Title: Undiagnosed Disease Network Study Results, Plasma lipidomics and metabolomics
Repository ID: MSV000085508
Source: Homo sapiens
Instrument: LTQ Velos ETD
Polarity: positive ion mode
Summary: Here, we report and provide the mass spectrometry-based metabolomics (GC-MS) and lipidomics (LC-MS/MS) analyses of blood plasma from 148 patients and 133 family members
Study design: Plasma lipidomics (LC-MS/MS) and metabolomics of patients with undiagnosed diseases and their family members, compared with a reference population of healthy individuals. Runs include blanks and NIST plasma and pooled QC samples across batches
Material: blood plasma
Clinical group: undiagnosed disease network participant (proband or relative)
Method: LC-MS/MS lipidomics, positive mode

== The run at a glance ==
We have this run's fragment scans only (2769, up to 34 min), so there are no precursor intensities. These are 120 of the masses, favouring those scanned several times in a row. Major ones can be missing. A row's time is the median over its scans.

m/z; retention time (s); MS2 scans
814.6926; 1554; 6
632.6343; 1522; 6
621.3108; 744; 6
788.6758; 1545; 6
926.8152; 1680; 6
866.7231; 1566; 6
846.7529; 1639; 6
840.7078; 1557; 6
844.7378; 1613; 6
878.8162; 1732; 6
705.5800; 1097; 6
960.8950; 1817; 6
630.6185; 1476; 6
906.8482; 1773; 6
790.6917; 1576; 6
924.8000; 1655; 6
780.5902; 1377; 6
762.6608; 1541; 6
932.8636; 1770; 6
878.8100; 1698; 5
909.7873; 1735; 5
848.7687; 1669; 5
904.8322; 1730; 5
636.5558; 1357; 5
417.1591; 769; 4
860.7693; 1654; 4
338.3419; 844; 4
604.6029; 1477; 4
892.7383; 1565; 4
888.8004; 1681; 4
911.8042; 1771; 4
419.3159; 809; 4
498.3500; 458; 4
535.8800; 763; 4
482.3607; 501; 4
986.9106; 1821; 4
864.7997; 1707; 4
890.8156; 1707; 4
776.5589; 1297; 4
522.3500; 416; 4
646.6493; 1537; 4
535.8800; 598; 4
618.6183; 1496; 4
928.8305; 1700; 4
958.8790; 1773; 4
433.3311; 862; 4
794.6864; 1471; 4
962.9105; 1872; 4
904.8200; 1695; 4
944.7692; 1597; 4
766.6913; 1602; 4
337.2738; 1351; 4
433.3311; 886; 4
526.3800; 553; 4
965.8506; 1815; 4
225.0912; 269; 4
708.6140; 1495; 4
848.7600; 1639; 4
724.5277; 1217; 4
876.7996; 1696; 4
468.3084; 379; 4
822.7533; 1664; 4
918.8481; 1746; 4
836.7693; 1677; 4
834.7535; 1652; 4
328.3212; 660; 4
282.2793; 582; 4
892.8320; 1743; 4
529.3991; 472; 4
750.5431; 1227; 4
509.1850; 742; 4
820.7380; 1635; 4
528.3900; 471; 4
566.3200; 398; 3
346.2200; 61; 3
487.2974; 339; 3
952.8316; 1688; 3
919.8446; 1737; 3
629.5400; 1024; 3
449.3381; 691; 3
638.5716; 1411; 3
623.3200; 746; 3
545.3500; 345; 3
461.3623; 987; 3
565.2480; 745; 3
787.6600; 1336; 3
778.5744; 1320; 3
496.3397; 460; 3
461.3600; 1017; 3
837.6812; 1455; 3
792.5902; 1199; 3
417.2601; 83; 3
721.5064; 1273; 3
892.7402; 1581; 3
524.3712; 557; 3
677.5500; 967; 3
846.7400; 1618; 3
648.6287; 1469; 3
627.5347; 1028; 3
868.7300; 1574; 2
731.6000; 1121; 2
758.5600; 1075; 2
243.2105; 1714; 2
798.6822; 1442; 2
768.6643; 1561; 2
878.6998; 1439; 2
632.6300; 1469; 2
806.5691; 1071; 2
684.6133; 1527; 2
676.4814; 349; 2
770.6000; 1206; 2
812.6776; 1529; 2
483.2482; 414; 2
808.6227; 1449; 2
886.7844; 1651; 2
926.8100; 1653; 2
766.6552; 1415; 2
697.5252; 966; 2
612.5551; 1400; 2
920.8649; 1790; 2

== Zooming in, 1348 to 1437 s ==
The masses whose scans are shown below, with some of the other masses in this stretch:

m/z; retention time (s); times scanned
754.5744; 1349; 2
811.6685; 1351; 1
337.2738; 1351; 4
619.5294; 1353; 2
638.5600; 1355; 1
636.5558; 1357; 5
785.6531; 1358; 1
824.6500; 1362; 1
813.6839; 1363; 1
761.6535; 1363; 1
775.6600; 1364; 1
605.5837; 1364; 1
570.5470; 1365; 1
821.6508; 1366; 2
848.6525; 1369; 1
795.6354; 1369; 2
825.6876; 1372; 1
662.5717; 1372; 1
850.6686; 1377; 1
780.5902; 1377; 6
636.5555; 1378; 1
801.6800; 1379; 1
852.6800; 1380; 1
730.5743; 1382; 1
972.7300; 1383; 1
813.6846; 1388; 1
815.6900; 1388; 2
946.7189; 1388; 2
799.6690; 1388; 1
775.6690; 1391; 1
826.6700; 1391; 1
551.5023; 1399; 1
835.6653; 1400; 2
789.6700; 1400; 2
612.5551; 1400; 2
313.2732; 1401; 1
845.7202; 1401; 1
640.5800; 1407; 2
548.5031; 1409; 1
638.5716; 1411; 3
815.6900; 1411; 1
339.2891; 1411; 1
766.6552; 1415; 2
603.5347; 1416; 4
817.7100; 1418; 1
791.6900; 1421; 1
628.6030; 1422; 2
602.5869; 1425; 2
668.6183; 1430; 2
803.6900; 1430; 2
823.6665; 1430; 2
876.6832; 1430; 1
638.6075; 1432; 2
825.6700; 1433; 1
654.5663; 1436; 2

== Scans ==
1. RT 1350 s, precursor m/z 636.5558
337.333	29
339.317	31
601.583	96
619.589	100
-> Best ion formula, uncertain: C39H74NO5+. This scan alone may not settle the call. Much of the strong signal is not assigned to this ion.

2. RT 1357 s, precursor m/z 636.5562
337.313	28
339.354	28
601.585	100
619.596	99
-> Best ion formula, uncertain: C39H74NO5+. This scan alone may not settle the call. Much of the strong signal is not assigned to this ion.

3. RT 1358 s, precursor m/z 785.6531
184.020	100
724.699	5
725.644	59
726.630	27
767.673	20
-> Ion formula C45H90N2O6P+; adduct and structure open. This scan alone may not settle the call.

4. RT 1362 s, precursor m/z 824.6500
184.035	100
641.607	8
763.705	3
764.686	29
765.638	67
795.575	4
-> Best ion formula, uncertain: C48H91NO7P+. This scan alone may not settle the call. Much of the strong signal is not assigned to this ion.

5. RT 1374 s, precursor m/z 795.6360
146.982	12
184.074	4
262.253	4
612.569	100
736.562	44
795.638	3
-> C44H89N2NaO6P+; most likely C44H89N2O6P as [M+Na]+. No structure assigned. Likely class: Sphingolipids.
Peak formulas, by exact mass: 146.982 C2H5NaO4P+; 262.253 C18H32N+; 736.562 C41H80NNaO6P+ (loss of C3H9N); 795.638 precursor

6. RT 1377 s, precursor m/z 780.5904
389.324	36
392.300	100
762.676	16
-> Ion formula C45H83NO7P+; adduct and structure open. This scan alone may not settle the call.

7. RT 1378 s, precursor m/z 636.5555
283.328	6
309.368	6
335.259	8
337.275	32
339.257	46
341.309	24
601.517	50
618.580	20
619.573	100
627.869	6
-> Best ion formula, uncertain: C39H74NO5+.

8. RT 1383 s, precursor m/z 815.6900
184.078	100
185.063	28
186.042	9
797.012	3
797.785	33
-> Best ion formula, uncertain: C47H94N2O6P+. What was isolated is the M+2 isotope of that ion.

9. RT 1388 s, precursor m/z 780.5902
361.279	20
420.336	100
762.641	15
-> Best ion formula, uncertain: C45H83NO7P+. Likely class: Glycerophospholipids.

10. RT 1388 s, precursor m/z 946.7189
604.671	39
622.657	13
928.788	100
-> Ion formula C52H100NO13+; adduct and structure open. This scan alone may not settle the call. Much of the strong signal is not assigned to this ion.

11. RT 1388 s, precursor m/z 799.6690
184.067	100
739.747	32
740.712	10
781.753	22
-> Best ion formula, uncertain: C46H92N2O6P+. This scan alone may not settle the call. Much of the strong signal is not assigned to this ion.

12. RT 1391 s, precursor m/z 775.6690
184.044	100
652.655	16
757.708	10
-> Best ion formula, uncertain: C44H92N2O6P+. This scan alone may not settle the call.

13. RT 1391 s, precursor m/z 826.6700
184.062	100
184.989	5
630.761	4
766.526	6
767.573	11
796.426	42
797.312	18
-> Best ion formula, uncertain: C48H93NO7P+. This scan alone may not settle the call.

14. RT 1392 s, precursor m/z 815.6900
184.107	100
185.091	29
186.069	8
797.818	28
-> Best ion formula, uncertain: C47H94N2O6P+. What was isolated is the M+2 isotope of that ion.

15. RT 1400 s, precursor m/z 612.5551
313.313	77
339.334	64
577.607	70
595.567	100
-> Ion formula C37H74NO5+; adduct and structure open. This scan alone may not settle the call. Much of the strong signal is not assigned to this ion.

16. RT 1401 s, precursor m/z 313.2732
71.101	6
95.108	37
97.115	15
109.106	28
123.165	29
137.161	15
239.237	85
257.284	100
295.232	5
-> Ion formula C19H37O3+; adduct and structure open.
Peak formulas, by exact mass: 239.237 C16H31O+ (loss of C3H6O2); 257.284 C17H37O+ (loss of C2O2)

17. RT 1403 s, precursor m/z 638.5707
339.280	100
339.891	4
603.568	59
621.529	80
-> Ion formula C39H76NO5+; adduct and structure open. This scan alone may not settle the call.

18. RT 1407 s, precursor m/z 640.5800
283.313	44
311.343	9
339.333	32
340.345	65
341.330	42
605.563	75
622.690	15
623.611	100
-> Best ion formula, uncertain: C39H76NO5+. What was isolated is the M+2 isotope of that ion.

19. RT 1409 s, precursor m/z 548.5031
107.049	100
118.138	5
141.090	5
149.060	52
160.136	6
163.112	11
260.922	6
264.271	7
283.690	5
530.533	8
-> Likely Irganox 1076, CCCCCCCCCCCCCCCCCCOC(=O)CCc1cc(C(C)(C)C)c(O)c(C(C)(C)C)c1 or a close isomer (C35H62O3, [M+NH4]+). Likely class: Fatty Acyls.
Peak formulas, by exact mass: 107.049 C7H7O+; 141.090 C8H13O2+; 149.060 C9H9O2+; 163.112 C11H15O+
Structure candidates for C35H62O3 [M+NH4]+, most likely first: Irganox 1076, CCCCCCCCCCCCCCCCCCOC(=O)CCc1cc(C(C)(C)C)c(O)c(C(C)(C)C)c1 0.39; docosyl 3-(3-tert-butyl-4-hydroxyphenyl)propanoate, CCCCCCCCCCCCCCCCCCCCCCOC(=O)CCc1ccc(O)c(C(C)(C)C)c1 0.13; hexacosyl 3-(4-hydroxyphenyl)propanoate, CCCCCCCCCCCCCCCCCCCCCCCCCCOC(=O)CCc1ccc(O)cc1 0.07; CCCCCCCCCCCCCCC(CCC)OC(=O)CCc1cc(C(C)(C)C)c(O)c(C(C)(C)C)c1 0.04; CCCCCCCCCCCC(CCCCCC)OC(=O)CCc1cc(C(C)(C)C)c(O)c(C(C)(C)C)c1 0.04; not listed 0.33

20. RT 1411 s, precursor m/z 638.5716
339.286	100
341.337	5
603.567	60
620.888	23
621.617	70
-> Best ion formula, uncertain: C39H76NO5+. This scan alone may not settle the call. Much of the strong signal is not assigned to this ion.

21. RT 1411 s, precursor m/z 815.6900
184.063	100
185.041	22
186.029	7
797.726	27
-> A weak lead: SM 42:2;O2, C47H93N2O6P, [M+H]+. What was isolated is the M+2 isotope of that ion.

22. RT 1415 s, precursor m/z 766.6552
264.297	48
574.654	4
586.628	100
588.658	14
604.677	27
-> C46H88NO7+; most likely C46H89NO8 as [M+H-H2O]+. No structure assigned. This scan alone may not settle the call.
Peak formulas, by exact mass: 586.628 C41H80N+; 604.677 C42H86N+

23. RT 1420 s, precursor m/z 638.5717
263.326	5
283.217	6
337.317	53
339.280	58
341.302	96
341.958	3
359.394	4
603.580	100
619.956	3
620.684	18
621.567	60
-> Ion formula C39H76NO5+; adduct and structure open. This scan alone may not settle the call. Much of the strong signal is not assigned to this ion.

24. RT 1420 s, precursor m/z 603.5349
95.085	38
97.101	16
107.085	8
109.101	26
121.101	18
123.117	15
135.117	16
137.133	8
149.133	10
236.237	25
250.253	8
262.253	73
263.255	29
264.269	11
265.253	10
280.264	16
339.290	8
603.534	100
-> Ion formula C39H71O4+; adduct and structure open. Likely class: Glycerolipids. This scan alone may not settle the call.
Peak formulas, by exact mass: 95.085 C7H11+; 97.101 C7H13+; 107.085 C8H11+; 109.101 C8H13+; 121.101 C9H13+; 123.117 C9H15+; 135.117 C10H15+; 137.133 C10H17+; 149.133 C11H17+; 265.253 C18H33O+; 339.290 C21H39O3+; 603.534 precursor

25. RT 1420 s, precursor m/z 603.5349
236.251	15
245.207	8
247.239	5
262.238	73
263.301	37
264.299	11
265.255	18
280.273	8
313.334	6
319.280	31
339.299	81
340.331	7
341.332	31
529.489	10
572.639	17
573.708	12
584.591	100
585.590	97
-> Ion formula C39H71O4+; adduct and structure open. This scan alone may not settle the call.

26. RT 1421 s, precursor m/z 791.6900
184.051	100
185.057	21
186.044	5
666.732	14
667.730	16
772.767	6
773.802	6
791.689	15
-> A weak lead: PE-Cer 43:0;O2, C45H93N2O6P, [M+H]+. What was isolated is the M+2 isotope of that ion.

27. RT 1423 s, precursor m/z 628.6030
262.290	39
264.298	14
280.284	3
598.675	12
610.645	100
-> Ion formula C42H78NO2+; adduct and structure open. This scan alone may not settle the call. Much of the strong signal is not assigned to this ion.

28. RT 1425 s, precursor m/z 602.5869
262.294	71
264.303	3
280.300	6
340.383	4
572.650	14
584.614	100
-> Likely inorganic or metal-containing ion.

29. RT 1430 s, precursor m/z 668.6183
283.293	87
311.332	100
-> Best ion formula, uncertain: C41H82NO5+.
Peak formulas, by exact mass: 311.332 C21H43O+

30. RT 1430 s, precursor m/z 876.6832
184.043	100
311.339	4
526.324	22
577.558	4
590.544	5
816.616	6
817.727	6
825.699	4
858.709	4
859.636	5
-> Best ion formula, uncertain: C52H95NO7P+. This scan alone may not settle the call.

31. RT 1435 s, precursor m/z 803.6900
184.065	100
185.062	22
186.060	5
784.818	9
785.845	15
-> Best ion formula, uncertain: C46H94N2O6P+. What was isolated is the M+2 isotope of that ion.

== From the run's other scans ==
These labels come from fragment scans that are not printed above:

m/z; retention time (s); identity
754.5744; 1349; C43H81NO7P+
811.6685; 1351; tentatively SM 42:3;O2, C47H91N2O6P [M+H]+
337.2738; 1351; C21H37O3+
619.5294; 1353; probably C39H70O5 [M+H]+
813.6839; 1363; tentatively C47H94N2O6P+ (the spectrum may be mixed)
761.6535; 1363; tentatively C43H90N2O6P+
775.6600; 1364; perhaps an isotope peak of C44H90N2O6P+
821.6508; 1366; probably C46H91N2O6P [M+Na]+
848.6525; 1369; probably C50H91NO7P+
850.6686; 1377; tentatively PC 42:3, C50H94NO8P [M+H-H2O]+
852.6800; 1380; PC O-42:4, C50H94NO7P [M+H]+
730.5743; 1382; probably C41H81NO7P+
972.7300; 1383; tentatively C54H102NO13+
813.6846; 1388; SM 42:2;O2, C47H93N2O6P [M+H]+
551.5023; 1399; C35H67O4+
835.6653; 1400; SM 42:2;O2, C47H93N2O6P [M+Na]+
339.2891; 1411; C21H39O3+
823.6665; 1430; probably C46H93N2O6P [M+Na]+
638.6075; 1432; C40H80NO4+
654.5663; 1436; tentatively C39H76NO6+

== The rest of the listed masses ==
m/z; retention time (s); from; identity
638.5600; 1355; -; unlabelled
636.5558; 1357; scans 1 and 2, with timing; probably [M+NH4]+ of the molecule that gives 619.5294 (C39H70O5)
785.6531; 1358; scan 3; probably C45H90N2O6P+
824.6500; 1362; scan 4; tentatively C48H91NO7P+ (the spectrum may be mixed)
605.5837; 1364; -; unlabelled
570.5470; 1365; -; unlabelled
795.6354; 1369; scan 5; probably C44H89N2O6P [M+Na]+
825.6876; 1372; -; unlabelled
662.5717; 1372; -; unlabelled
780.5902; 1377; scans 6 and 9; probably C45H83NO7P+
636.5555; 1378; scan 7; tentatively C39H74NO5+
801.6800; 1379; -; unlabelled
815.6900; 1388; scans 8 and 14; perhaps an isotope peak of C47H94N2O6P+
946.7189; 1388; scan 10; probably C52H100NO13+ (the spectrum may be mixed)
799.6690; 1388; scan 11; tentatively C46H92N2O6P+ (the spectrum may be mixed)
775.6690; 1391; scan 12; tentatively C44H92N2O6P+
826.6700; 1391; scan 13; tentatively C48H93NO7P+
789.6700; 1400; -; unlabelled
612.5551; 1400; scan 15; probably C37H74NO5+ (the spectrum may be mixed)
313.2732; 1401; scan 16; C19H37O3+
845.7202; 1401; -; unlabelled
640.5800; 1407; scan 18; perhaps an isotope peak of C39H76NO5+
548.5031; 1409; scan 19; likely Irganox 1076 or an isomer, C35H62O3 [M+NH4]+, usually a lab contaminant
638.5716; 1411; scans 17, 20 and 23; probably C39H76NO5+
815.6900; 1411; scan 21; perhaps an isotope peak of C47H94N2O6P+
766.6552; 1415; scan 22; probably C46H89NO8 [M+H-H2O]+
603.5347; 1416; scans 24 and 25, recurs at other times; probably C39H71O4+ (perhaps background, or a peak's tail)
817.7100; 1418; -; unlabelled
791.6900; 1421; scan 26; perhaps an isotope peak of C45H94N2O6P+
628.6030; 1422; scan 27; probably C42H78NO2+ (the spectrum may be mixed)
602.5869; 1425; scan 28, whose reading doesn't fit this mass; unlabelled
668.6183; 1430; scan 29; tentatively C41H82NO5+
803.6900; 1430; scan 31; perhaps an isotope peak of C46H94N2O6P+
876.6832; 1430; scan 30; tentatively C52H95NO7P+
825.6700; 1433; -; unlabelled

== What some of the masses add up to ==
- At 1353 s, 2 masses probably come from one molecule, C39H70O5: 619.5294 [M+H]+ and 636.5558 [M+NH4]+.